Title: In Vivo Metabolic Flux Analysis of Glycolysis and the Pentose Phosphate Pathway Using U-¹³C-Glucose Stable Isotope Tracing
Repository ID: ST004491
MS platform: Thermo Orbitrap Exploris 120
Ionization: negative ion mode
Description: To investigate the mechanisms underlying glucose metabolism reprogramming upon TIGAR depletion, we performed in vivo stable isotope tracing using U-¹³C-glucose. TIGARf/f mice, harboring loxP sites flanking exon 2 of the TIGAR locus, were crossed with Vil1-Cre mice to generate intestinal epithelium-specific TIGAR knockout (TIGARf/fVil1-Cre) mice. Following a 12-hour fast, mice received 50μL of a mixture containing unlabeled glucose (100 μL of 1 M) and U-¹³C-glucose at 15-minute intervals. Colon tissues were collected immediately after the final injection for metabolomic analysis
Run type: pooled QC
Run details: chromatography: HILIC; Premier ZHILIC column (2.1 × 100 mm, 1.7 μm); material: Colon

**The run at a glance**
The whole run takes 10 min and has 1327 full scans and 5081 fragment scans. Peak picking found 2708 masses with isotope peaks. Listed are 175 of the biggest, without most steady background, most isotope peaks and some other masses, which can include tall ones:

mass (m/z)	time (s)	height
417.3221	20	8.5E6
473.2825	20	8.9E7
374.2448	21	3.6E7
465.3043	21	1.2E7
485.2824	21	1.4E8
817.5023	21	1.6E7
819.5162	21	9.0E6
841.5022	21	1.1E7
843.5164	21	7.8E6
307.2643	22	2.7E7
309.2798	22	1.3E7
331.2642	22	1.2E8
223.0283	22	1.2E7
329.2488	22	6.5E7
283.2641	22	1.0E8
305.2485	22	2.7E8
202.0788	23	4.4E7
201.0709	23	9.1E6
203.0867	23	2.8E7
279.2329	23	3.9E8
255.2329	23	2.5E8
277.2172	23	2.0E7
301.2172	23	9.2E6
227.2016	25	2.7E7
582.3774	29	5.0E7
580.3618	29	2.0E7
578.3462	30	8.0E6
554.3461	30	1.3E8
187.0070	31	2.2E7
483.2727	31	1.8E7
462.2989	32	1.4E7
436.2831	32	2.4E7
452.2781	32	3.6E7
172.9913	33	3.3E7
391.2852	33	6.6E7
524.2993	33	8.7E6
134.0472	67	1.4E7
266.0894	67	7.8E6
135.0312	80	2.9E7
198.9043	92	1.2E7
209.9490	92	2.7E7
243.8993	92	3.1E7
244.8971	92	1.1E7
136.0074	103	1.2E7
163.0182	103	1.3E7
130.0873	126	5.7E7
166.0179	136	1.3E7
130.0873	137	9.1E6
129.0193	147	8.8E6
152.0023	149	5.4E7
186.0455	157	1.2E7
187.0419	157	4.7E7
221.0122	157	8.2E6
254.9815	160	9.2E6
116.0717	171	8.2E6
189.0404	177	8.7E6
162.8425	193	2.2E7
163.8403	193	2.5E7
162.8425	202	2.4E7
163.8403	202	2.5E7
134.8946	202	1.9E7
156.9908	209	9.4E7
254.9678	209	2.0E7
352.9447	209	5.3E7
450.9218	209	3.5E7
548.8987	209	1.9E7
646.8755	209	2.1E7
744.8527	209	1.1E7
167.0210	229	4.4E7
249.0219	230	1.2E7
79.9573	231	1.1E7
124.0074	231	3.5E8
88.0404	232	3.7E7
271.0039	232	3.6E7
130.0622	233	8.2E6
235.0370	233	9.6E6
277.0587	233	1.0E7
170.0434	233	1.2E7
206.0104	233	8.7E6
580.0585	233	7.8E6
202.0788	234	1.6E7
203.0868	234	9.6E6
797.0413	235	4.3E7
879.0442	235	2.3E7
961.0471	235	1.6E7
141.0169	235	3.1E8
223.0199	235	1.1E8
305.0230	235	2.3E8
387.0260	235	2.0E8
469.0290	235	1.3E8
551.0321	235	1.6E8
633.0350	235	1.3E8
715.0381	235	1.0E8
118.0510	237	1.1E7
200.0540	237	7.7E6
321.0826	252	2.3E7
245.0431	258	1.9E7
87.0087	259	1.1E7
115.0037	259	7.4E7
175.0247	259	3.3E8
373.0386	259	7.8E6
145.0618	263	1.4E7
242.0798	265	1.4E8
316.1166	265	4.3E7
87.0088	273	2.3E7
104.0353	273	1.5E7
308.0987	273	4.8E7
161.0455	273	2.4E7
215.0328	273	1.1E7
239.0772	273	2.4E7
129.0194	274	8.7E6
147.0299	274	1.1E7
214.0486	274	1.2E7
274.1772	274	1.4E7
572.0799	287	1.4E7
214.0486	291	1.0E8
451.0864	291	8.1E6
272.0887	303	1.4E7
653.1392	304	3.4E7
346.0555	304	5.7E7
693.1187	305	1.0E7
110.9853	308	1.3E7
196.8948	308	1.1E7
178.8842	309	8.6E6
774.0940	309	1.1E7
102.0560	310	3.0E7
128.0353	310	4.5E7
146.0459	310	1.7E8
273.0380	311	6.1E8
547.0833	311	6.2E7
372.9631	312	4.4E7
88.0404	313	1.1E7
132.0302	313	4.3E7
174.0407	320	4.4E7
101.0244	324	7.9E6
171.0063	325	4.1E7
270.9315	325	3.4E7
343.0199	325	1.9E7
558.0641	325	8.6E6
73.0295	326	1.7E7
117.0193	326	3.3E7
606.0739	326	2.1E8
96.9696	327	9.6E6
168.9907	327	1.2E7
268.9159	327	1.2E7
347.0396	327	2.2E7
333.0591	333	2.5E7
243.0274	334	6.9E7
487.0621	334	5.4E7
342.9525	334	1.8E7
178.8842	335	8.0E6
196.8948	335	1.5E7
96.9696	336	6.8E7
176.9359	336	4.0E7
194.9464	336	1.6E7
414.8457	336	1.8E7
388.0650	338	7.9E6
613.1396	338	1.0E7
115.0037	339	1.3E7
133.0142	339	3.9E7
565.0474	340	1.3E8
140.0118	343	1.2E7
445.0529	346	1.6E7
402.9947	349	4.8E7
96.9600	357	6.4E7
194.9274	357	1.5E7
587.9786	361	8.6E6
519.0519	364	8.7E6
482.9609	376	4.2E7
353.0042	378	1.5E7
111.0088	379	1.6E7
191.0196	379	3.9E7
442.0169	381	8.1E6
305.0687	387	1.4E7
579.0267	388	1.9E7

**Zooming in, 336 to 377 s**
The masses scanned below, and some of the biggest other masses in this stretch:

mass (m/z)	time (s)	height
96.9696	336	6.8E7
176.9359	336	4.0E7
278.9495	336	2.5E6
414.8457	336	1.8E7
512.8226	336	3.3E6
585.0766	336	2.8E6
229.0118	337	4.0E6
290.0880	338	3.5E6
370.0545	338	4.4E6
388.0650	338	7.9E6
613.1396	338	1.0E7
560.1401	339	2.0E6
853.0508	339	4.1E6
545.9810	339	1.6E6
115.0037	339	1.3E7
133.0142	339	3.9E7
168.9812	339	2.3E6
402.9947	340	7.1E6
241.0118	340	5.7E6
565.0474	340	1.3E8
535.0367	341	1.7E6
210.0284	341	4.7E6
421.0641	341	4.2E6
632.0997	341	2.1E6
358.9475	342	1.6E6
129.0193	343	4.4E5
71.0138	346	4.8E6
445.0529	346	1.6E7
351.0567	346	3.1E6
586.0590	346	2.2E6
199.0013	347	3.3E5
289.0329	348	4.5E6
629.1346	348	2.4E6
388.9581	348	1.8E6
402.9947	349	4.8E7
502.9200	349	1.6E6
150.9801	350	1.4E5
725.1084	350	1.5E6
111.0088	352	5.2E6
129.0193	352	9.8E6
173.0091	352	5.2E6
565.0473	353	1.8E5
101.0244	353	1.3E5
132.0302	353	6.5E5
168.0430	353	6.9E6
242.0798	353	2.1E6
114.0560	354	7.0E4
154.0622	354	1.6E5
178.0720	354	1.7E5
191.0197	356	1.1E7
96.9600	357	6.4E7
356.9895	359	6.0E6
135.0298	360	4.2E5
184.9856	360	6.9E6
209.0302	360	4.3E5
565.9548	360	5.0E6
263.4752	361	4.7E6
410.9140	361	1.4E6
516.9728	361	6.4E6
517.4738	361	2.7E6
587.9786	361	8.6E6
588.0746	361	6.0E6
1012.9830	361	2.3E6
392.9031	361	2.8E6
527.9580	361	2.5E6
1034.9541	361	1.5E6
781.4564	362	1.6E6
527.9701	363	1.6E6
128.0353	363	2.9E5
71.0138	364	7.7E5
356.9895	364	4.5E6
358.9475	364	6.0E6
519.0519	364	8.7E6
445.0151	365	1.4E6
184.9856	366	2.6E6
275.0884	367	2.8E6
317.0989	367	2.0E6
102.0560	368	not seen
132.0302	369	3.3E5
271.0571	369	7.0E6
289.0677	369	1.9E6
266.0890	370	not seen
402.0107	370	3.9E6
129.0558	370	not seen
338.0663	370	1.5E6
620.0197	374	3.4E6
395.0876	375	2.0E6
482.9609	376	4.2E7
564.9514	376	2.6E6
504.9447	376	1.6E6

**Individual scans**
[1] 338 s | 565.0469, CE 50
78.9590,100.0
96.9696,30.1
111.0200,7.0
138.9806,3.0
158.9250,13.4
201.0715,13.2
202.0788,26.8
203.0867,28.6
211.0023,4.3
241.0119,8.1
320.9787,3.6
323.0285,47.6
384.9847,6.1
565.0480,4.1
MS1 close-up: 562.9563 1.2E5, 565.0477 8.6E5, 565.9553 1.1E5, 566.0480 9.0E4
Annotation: Level 2: Uridine diphosphate glucose | C15H24N2O17P2 | [M-H]- | O=c1ccn(C2OC(COP(=O)(O)OP(=O)(O)OC3OC(CO)C(O)C(O)C3O)C(O)C2O)c(=O)[nH]1 Stereochemistry is not determined. Compound class: Nucleosides, nucleotides, and analogues / Pyrimidine nucleotides.
Fragment ions:
  565.0480 = C15H23N2O17P2- precursor
  384.9847 = C9H11N2O11P2-
  323.0285 = C9H12N2O9P-
  320.9787 = C6H11O11P2-
  241.0119 = C6H10O8P-
  211.0023 = C5H8O7P-
  138.9806 = C2H4O5P-
  111.0200 = C4H3N2O2-
  96.9696 = H2O4P-
  78.9590 = O3P-

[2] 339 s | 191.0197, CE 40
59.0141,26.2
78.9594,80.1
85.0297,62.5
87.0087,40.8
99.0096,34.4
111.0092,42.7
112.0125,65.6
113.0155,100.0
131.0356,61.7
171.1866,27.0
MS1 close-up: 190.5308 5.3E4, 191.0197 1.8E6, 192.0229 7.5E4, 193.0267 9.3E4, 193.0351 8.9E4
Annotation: C6H7O7-; most likely C6H8O7 as [M-H]-. No structure assigned.

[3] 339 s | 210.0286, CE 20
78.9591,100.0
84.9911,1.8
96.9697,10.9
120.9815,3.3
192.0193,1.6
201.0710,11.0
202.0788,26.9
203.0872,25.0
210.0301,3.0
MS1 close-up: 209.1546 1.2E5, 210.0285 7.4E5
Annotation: Tentatively Phosphocreatine, CN(CC(=O)O)C(=N)NP(=O)(O)O (C4H10N3O5P, [M-H]-). Likely class: Carboxylic acids and derivatives.
Fragment ions:
  210.0301 = C4H9N3O5P- precursor
  96.9697 = H2O4P-
  78.9591 = O3P-
Structure candidates for C4H10N3O5P [M-H]-, most likely first:
  Phosphocreatine, CN(CC(=O)O)C(=N)NP(=O)(O)O, p=65%
  phosphono 2-[carbamimidoyl(methyl)amino]acetate, CN(CC(=O)OP(=O)(O)O)C(=N)N, p=12%
  other, p=23%

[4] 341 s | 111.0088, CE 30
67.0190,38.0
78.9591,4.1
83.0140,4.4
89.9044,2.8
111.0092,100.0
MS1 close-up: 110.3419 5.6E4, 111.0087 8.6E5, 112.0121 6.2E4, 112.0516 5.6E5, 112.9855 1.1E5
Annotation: C5H3O3-; most likely C5H4O3 as [M-H]-. No structure assigned.
Fragment ions:
  111.0092 = C5H3O3- precursor
  83.0140 = C4H3O2-
  67.0190 = C4H3O-
Structure candidates for C5H4O3 [M-H]-, most likely first:
  O=C1C=CC(=CO)O1 (in silico), p=14%
  3-hydroxy-2H-pyran-2-one, O=c1occcc1O, p=8%
  Citraconic anhydride, CC1=CC(=O)OC1=O, p=5%
  other, p=73%

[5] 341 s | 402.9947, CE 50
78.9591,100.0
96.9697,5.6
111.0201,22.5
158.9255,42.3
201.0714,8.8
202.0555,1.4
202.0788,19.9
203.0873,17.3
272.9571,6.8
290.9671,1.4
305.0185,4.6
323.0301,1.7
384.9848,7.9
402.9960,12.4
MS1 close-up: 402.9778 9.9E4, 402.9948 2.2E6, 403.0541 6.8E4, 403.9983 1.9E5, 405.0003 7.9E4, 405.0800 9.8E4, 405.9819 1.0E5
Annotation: Neutral formula C9H14N2O12P2 ([M-H]-); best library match Uridine 5'-diphosphate, SMILES O=c1ccn(C2OC(COP(=O)(O)OP(=O)(O)O)C(O)C2O)c(=O)[nH]1. Isomers are not excluded. Class: Pyrimidine nucleotides.
Fragment ions:
  402.9960 = C9H13N2O12P2- precursor
  384.9848 = C9H11N2O11P2-
  305.0185 = C9H10N2O8P- from *P(=O)(O)OCC1OC(n2ccc(=O)[nH]c2=O)C(O)C1O
  272.9571 = C5H7O9P2-
  111.0201 = C4H3N2O2- from *n1ccc(=O)[nH]c1=O
  96.9697 = H2O4P- dihydrogen phosphate
  78.9591 = O3P- metaphosphate

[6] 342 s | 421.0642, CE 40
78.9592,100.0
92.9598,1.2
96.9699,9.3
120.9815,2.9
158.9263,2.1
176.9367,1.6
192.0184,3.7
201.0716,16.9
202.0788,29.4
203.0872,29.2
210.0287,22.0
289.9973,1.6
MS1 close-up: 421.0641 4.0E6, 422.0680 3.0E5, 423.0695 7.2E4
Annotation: Comes out with scan 3, and the two masses fit one molecule, C4H10N3O5P, as [M-H]- there and [2M-H]- here. That would make the ion C8H19N6O10P2-.
Fragment ions:
  210.0287 = C4H9N3O5P-
  96.9699 = H2O4P-
  78.9592 = O3P-

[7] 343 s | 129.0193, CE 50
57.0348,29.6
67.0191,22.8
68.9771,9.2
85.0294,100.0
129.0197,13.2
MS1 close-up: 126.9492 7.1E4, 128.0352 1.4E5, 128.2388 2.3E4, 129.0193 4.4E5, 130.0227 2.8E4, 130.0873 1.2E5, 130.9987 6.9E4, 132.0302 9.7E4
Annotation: Composition C5H5O4-; not identified further.
Fragment ions:
  129.0197 = C5H5O4- precursor
  85.0294 = C4H5O2-
  67.0191 = C4H3O-
  57.0348 = C3H5O-

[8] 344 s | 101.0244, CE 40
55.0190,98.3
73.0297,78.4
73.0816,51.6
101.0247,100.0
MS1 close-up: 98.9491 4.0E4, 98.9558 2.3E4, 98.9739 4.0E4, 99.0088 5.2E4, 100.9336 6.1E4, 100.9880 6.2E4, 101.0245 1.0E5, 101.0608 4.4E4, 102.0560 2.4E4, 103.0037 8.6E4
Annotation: Composition C4H5O3-; not identified further.
Fragment ions:
  101.0247 = C4H5O3- precursor
  73.0297 = C3H5O2-
  55.0190 = C3H3O-

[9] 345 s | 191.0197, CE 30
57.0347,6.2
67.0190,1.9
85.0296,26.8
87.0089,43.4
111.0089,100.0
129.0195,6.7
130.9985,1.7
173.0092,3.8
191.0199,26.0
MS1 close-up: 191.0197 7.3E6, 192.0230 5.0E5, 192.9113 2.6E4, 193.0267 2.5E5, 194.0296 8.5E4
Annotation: Neutral formula C6H8O7 ([M-H]-); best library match Citric acid, SMILES O=C(O)CC(O)(CC(=O)O)C(=O)O. Compound class: Carboxylic acids and derivatives.
Fragment ions:
  191.0199 = C6H7O7- precursor
  173.0092 = C6H5O6-
  130.9985 = C4H3O5- from *C(O)(CC(=O)O)C(=O)O
  129.0195 = C5H5O4-
  111.0089 = C5H3O3-
  87.0089 = C3H3O3-
  85.0296 = C4H5O2-
  67.0190 = C4H3O-
  57.0347 = C3H5O-

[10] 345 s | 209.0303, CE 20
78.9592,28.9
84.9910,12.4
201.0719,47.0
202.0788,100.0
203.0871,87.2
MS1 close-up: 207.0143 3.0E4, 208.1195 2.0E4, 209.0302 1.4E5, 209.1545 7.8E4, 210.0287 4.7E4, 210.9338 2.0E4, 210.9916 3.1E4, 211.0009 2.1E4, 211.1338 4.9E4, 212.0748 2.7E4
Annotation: Best ion formula, uncertain: C6H9O8-. Some main peaks are unassigned, so the spectrum may be mixed.

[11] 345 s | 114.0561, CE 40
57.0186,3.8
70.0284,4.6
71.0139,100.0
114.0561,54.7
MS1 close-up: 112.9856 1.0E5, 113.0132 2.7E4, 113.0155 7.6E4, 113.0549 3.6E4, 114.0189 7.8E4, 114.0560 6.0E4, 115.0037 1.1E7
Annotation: Composition C5H8NO2-; not identified further.
Fragment ions:
  114.0561 = C5H8NO2- precursor
  71.0139 = C3H3O2-

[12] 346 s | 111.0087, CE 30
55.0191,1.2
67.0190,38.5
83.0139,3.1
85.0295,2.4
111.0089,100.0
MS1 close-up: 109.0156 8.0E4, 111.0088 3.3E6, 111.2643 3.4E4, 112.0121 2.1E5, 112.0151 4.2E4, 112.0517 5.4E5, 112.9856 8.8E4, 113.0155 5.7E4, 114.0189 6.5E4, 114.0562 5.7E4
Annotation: C5H3O3-; most likely C5H4O3 as [M-H]-. No structure assigned.
Fragment ions:
  111.0089 = C5H3O3- precursor
  83.0139 = C4H3O2-
  67.0190 = C4H3O-
Structure candidates for C5H4O3 [M-H]-, most likely first:
  Citraconic anhydride, CC1=CC(=O)OC1=O, p=14%
  4-hydroxy-5-methylidenefuran-2-one, C=C1OC(=O)C=C1O, p=7%
  C=C1C=C(O)C(=O)O1 (in silico), p=4%
  other, p=75%

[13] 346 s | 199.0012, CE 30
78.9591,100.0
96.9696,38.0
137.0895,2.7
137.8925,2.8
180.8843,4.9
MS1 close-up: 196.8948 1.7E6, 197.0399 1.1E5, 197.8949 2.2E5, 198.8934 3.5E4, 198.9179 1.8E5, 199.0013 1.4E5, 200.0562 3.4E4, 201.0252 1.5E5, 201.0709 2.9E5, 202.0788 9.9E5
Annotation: C4H8O7P-; most likely C4H9O7P as [M-H]-. No structure assigned.
Fragment ions:
  96.9696 = H2O4P-
  78.9591 = O3P-
Structure candidates for C4H9O7P [M-H]-, most likely first:
  Erythrose 4-phosphate, O=CC(O)C(O)COP(=O)(O)O, p=33%
  Erythrose-4-phosphate, O=C(CO)C(O)COP(=O)(O)O, p=4%
  other, p=63%

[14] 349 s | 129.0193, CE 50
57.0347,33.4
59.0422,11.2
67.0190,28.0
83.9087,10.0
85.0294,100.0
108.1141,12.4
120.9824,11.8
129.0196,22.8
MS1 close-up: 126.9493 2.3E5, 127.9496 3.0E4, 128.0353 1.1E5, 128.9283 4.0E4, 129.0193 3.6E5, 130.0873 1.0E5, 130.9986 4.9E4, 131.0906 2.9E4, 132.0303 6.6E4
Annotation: Composition C5H5O4-; not identified further.
Fragment ions:
  129.0196 = C5H5O4- precursor
  85.0294 = C4H5O2-
  67.0190 = C4H3O-
  57.0347 = C3H5O-

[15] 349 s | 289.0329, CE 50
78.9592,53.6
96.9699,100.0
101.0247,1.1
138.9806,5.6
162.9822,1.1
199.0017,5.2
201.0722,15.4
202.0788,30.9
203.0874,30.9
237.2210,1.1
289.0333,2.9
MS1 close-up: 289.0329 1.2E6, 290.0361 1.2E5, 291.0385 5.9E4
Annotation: C7H14O10P-; most likely C6H13O8P as [M+HCOO]-. No structure assigned. Another ion of the same compound would help confirm this.
Fragment ions:
  289.0333 = C7H14O10P- precursor
  199.0017 = C4H8O7P-
  138.9806 = C2H4O5P-
  96.9699 = H2O4P-
  78.9592 = O3P-

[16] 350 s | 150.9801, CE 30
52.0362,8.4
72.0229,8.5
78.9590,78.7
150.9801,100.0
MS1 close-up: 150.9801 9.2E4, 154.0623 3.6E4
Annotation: C3H4O5P-; most likely C3H5O5P as [M-H]-. No structure assigned.
Fragment ions:
  150.9801 = C3H4O5P- precursor
  78.9590 = O3P-

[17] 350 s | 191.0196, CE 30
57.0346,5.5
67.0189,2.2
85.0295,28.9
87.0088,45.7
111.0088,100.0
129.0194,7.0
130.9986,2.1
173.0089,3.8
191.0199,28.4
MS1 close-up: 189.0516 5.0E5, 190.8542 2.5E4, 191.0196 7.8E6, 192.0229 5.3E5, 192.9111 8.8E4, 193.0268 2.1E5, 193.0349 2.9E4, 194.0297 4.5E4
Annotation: [M-H]-, C6H8O7, C(C(=O)O)C(O)(CC(=O)O)C(=O)O, Citric acid [level 2]. Belongs to Organic acids and derivatives > Carboxylic acids and derivatives.
Fragment ions:
  191.0199 = C6H7O7- precursor
  173.0089 = C6H5O6-
  130.9986 = C4H3O5- from *C(O)(CC(=O)O)C(=O)O
  129.0194 = C5H5O4-
  111.0088 = C5H3O3-
  87.0088 = C3H3O3-
  85.0295 = C4H5O2-
  67.0189 = C4H3O-
  57.0346 = C3H5O-

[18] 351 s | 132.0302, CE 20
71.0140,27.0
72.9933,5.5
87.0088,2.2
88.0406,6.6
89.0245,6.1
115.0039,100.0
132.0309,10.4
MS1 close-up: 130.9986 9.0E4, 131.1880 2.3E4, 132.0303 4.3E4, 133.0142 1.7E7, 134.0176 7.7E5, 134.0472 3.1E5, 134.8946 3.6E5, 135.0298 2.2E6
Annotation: Aspartic acid, NC(CC(=O)O)C(=O)O; C4H7NO4, [M-H]-. No standard was run. Likely class: Carboxylic acids and derivatives.
Fragment ions:
  132.0309 = C4H6NO4- precursor
  115.0039 = C4H3O4-
  89.0245 = C3H5O3-
  88.0406 = C3H6NO2-
  72.9933 = C2HO3-
  71.0140 = C3H3O2-
Structure candidates for C4H7NO4 [M-H]-, most likely first:
  Aspartic acid, NC(CC(=O)O)C(=O)O, p=95%
  other, p=5%

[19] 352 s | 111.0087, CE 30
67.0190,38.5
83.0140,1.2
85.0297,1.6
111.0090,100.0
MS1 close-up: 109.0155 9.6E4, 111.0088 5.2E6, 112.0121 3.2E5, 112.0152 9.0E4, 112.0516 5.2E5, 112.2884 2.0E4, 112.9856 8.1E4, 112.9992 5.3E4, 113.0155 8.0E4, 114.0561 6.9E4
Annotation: C5H3O3-; most likely C5H4O3 as [M-H]-. No structure assigned.
Fragment ions:
  111.0090 = C5H3O3- precursor
  67.0190 = C4H3O-
Structure candidates for C5H4O3 [M-H]-, most likely first:
  Citraconic anhydride, CC1=CC(=O)OC1=O, p=14%
  4-hydroxy-5-methylidenefuran-2-one, C=C1OC(=O)C=C1O, p=7%
  C=C1C=C(O)C(=O)O1 (in silico), p=4%
  other, p=75%

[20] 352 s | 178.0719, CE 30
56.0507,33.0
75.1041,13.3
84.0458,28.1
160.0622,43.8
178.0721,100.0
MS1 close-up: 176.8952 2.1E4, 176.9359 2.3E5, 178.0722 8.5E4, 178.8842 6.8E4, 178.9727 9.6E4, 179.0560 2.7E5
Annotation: Composition C6H12NO5-; not identified further.
Fragment ions:
  178.0721 = C6H12NO5- precursor
  160.0622 = C6H10NO4-
  84.0458 = C4H6NO-
  56.0507 = C3H6N-
Structure candidates for C6H13NO5 [M-H]-, most likely first:
  Tricine, O=C(O)CNC(CO)(CO)CO, p=29%
  2-(2,3-dihydroxypropylamino)-3-hydroxypropanoic acid, O=C(O)C(CO)NCC(O)CO, p=3%
  other, p=68%

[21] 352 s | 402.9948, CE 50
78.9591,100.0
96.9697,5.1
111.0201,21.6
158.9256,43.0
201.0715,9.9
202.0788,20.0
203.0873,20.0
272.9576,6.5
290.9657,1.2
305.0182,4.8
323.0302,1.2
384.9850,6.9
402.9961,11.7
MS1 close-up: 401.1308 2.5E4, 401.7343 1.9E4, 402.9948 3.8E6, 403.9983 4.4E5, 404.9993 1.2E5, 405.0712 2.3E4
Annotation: Neutral formula C9H14N2O12P2 ([M-H]-); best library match Uridine 5'-diphosphate, SMILES O=c1ccn(C2OC(COP(=O)(O)OP(=O)(O)O)C(O)C2O)c(=O)[nH]1. Compound class: Pyrimidine nucleotides.
Fragment ions:
  402.9961 = C9H13N2O12P2- precursor
  384.9850 = C9H11N2O11P2-
  305.0182 = C9H10N2O8P- from *P(=O)(O)OCC1OC(n2ccc(=O)[nH]c2=O)C(O)C1O
  290.9657 = C7H4N2O9P-
  272.9576 = C5H7O9P2-
  111.0201 = C4H3N2O2- from *n1ccc(=O)[nH]c1=O
  96.9697 = H2O4P- dihydrogen phosphate
  78.9591 = O3P- metaphosphate

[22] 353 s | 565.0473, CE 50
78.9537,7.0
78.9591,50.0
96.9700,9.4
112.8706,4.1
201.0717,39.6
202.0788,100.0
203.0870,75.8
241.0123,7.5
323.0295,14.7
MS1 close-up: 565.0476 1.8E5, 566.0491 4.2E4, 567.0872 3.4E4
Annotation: C15H23N2O17P2-; most likely C15H24N2O17P2 as [M-H]-. No structure assigned. Likely class: Pyrimidine nucleotides.
Fragment ions:
  241.0123 = C6H10O8P-
  96.9700 = H2O4P-
  78.9591 = O3P-

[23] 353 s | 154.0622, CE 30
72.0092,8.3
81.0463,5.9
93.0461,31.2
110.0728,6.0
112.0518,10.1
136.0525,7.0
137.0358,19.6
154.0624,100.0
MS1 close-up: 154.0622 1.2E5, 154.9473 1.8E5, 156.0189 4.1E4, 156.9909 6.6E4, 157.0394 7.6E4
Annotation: Level 2: histidine | C6H9N3O2 | [M-H]- | NC(Cc1c[nH]cn1)C(=O)O. (Organic acids and derivatives > Carboxylic acids and derivatives).
Fragment ions:
  154.0624 = C6H8N3O2- precursor
  137.0358 = C6H5N2O2-
  136.0525 = C6H6N3O-
  110.0728 = C5H8N3-
  93.0461 = C5H5N2-
  81.0463 = C4H5N2- from *Cc1c[nH]cn1
  72.0092 = C2H2NO2-

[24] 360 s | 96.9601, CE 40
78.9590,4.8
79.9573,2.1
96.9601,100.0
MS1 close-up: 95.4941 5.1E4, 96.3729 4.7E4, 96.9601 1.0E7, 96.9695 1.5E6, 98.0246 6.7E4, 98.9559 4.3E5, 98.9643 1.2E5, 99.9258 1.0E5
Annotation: Composition HO4S-; not identified further. May be an in-source fragment.

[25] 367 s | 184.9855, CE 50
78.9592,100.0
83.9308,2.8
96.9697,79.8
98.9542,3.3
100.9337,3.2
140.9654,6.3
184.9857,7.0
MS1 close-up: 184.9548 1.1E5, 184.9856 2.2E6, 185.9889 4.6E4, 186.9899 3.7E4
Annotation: C3H6O7P-; most likely C3H7O7P as [M-H]-. No structure assigned.
Fragment ions:
  184.9857 = C3H6O7P- precursor
  96.9697 = H2O4P-
  78.9592 = O3P-

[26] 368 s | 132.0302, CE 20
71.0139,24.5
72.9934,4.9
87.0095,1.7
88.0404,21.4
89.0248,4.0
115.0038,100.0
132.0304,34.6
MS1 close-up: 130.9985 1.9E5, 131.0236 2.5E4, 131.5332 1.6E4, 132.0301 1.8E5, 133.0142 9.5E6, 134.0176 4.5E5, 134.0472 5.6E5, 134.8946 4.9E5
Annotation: Aspartic acid, NC(CC(=O)O)C(=O)O; C4H7NO4, [M-H]-. No standard was run. Likely class: Carboxylic acids and derivatives.
Fragment ions:
  132.0304 = C4H6NO4- precursor
  115.0038 = C4H3O4-
  88.0404 = C3H6NO2-
  72.9934 = C2HO3-
  71.0139 = C3H3O2-
Structure candidates for C4H7NO4 [M-H]-, most likely first:
  Aspartic acid, NC(CC(=O)O)C(=O)O, p=95%
  other, p=5%

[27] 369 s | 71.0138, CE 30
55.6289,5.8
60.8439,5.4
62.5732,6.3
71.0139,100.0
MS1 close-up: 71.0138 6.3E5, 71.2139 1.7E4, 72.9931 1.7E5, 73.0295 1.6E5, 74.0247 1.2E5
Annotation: Best ion formula, uncertain: C3H3O2-. A better scan would help confirm this.

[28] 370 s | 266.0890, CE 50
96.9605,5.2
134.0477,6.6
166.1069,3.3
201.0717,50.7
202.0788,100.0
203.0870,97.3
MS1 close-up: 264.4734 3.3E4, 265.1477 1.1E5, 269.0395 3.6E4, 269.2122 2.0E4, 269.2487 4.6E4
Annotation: Best ion formula, uncertain: C10H12N5O4-. Some main peaks are unassigned, so the spectrum may be mixed.

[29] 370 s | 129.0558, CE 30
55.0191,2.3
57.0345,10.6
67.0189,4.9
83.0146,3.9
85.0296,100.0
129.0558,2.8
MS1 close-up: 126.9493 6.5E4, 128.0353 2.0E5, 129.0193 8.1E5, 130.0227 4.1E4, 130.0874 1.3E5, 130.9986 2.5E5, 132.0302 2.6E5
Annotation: C6H9O3-; most likely C6H10O3 as [M-H]-. No structure assigned.
Fragment ions:
  129.0558 = C6H9O3- precursor
  85.0296 = C4H5O2-
  67.0189 = C4H3O-
  57.0345 = C3H5O-
Structure candidates for C6H10O3 [M-H]-, most likely first:
  2-Oxohexanoic acid, CCCCC(=O)C(=O)O, p=5%
  Sherry lactone, CC(O)C1CCC(=O)O1, p=4%
  5-hydroxyhexane-2,3-dione, CC(=O)C(=O)CC(C)O (in silico), p=3%
  other, p=88%

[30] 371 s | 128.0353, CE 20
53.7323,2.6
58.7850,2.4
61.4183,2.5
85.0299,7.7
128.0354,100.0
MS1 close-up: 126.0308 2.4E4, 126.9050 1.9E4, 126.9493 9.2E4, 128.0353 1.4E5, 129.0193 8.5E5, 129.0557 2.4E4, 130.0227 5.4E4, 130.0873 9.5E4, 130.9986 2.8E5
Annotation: Composition C5H6NO3-; not identified further. A better scan would help confirm this.
Fragment ions:
  128.0354 = C5H6NO3- precursor
  85.0299 = C4H5O2-

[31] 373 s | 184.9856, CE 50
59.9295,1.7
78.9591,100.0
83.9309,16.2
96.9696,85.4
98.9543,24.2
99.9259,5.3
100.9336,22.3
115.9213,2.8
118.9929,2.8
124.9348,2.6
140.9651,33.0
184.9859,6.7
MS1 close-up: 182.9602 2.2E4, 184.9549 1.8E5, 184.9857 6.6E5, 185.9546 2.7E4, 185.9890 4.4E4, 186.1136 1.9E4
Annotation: C3H6O7P-; most likely C3H7O7P as [M-H]-. No structure assigned.
Fragment ions:
  184.9859 = C3H6O7P- precursor
  96.9696 = H2O4P-
  78.9591 = O3P-

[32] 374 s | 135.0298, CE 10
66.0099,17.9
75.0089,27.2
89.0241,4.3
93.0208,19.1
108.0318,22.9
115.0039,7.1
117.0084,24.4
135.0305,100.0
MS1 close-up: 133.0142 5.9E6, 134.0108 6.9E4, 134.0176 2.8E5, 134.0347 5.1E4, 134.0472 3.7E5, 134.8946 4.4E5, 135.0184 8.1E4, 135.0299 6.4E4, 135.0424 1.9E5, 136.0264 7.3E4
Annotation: Composition C4H7O5-; not identified further. The spectrum may be mixed.

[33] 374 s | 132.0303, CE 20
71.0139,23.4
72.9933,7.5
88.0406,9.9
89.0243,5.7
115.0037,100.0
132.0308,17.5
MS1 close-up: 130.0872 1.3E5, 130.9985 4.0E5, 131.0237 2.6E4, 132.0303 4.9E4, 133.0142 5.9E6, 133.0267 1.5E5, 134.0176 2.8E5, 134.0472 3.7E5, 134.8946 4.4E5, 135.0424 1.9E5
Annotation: Aspartic acid, NC(CC(=O)O)C(=O)O; C4H7NO4, [M-H]-. No standard was run. Likely class: Carboxylic acids and derivatives.
Fragment ions:
  132.0308 = C4H6NO4- precursor
  115.0037 = C4H3O4-
  89.0243 = C3H5O3-
  88.0406 = C3H6NO2-
  72.9933 = C2HO3-
  71.0139 = C3H3O2-
Structure candidates for C4H7NO4 [M-H]-, most likely first:
  Aspartic acid, NC(CC(=O)O)C(=O)O, p=95%
  other, p=5%

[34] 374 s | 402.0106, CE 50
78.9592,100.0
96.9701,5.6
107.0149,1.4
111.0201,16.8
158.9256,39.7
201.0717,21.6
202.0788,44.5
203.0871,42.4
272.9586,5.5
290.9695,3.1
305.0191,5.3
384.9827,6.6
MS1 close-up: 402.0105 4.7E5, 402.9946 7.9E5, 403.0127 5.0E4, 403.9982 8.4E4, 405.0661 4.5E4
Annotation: Likely Cytidine 5'-diphosphate, N=c1ccn(C2OC(COP(=O)(O)OP(=O)(O)O)C(O)C2O)c(O)n1 (C9H15N3O11P2, [M-H]-).

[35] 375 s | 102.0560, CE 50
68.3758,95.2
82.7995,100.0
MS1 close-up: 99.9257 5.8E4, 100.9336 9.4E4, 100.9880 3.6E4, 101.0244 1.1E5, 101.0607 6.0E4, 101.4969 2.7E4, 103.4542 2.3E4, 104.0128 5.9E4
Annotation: Best ion formula, uncertain: C4H8NO2-. May be an in-source fragment. Some main peaks are unassigned, so the spectrum may be mixed.

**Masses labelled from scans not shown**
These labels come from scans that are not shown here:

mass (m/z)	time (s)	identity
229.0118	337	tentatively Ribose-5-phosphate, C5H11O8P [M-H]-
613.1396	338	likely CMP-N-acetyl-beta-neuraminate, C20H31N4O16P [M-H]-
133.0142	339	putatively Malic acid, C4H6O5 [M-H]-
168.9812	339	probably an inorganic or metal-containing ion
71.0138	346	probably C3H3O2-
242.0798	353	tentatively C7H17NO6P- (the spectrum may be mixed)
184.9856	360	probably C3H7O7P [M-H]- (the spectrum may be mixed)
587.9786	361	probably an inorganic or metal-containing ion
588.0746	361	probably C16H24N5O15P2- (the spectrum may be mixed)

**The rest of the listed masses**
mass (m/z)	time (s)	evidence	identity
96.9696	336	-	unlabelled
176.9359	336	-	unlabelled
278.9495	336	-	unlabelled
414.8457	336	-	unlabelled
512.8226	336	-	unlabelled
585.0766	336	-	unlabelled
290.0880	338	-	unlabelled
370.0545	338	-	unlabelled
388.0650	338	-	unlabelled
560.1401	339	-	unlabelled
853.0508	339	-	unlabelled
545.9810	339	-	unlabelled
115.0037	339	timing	probably [M-H-H2O]- of the molecule that gives 133.0142 (putatively Malic acid)
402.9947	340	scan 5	putatively Uridine 5'-diphosphate, C9H14N2O12P2 [M-H]-
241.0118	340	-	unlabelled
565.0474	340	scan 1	putatively Uridine diphosphate glucose or an isomer, C15H24N2O17P2 [M-H]-
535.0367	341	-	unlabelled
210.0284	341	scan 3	tentatively Phosphocreatine, C4H10N3O5P [M-H]-
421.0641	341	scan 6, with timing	probably [2M-H]- of the molecule that gives 210.0284 (tentatively Phosphocreatine)
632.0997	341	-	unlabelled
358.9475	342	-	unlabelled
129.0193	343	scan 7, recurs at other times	C5H5O4- (perhaps background, or a peak's tail)
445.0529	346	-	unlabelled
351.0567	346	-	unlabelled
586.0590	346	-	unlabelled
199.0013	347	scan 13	probably C4H9O7P [M-H]-
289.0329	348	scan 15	probably C6H13O8P [M+HCOO]-
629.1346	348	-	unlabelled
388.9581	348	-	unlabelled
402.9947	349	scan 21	putatively Uridine 5'-diphosphate, C9H14N2O12P2 [M-H]-
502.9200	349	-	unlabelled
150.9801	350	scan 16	probably C3H5O5P [M-H]-
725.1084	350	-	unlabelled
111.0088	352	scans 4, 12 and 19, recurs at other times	probably C5H4O3 [M-H]- (perhaps background, or a peak's tail)
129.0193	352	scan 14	C5H5O4-
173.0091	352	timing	probably [M-H-H2O]- of the molecule that gives 191.0197 (putatively Citric acid)
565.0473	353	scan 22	probably C15H24N2O17P2 [M-H]-
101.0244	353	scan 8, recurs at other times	C4H5O3- (perhaps background, or a peak's tail)
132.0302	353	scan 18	Aspartic acid, C4H7NO4 [M-H]-
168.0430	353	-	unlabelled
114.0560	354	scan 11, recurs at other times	C5H8NO2- (perhaps background, or a peak's tail)
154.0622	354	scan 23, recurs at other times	putatively histidine, C6H9N3O2 [M-H]- (perhaps background, or a peak's tail)
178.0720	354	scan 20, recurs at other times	C6H12NO5- (perhaps background, or a peak's tail)
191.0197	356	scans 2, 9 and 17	putatively Citric acid, C6H8O7 [M-H]-
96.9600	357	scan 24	probably HO4S-
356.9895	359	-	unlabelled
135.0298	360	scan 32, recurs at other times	probably C4H7O5- (the spectrum may be mixed) (perhaps background, or a peak's tail)
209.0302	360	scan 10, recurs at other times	tentatively C6H9O8- (the spectrum may be mixed) (perhaps background, or a peak's tail)
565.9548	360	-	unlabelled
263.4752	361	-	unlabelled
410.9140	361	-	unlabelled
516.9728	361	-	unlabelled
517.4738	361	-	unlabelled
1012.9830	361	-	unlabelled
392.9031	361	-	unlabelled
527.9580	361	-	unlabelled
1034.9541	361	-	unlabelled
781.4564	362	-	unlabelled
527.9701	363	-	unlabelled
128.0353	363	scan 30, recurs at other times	probably C5H6NO3- (perhaps background, or a peak's tail)
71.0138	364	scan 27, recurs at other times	tentatively C3H3O2- (perhaps background, or a peak's tail)
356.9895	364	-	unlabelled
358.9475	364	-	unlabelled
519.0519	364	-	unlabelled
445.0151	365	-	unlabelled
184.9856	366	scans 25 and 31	probably C3H7O7P [M-H]-
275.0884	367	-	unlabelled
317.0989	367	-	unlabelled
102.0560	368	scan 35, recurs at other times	tentatively C4H8NO2- (the spectrum may be mixed) (not in the survey scan, so doubtful) (perhaps background, or a peak's tail)
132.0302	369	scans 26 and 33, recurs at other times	Aspartic acid, C4H7NO4 [M-H]- (perhaps background, or a peak's tail)
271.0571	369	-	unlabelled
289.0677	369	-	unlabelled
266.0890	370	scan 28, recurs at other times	tentatively C10H12N5O4- (the spectrum may be mixed) (not in the survey scan, so doubtful) (perhaps background, or a peak's tail)
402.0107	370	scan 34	likely Cytidine 5'-diphosphate, C9H15N3O11P2 [M-H]-
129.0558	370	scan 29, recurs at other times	probably C6H10O3 [M-H]- (not in the survey scan, so doubtful) (perhaps background, or a peak's tail)
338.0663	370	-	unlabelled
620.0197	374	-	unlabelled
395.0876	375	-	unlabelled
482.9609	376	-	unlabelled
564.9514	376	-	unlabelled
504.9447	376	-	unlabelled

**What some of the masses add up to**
- At 339 s, 2 masses probably come from one molecule, putatively Malic acid (C4H6O5): 133.0142 [M-H]- and 115.0037 [M-H-H2O]-.
- At 341 s, 2 masses probably come from one molecule, tentatively Phosphocreatine (C4H10N3O5P): 210.0284 [M-H]- and 421.0641 [2M-H]-.
- At 356 s, 2 masses probably come from one molecule, putatively Citric acid (C6H8O7): 191.0197 [M-H]- and 173.0091 [M-H-H2O]-.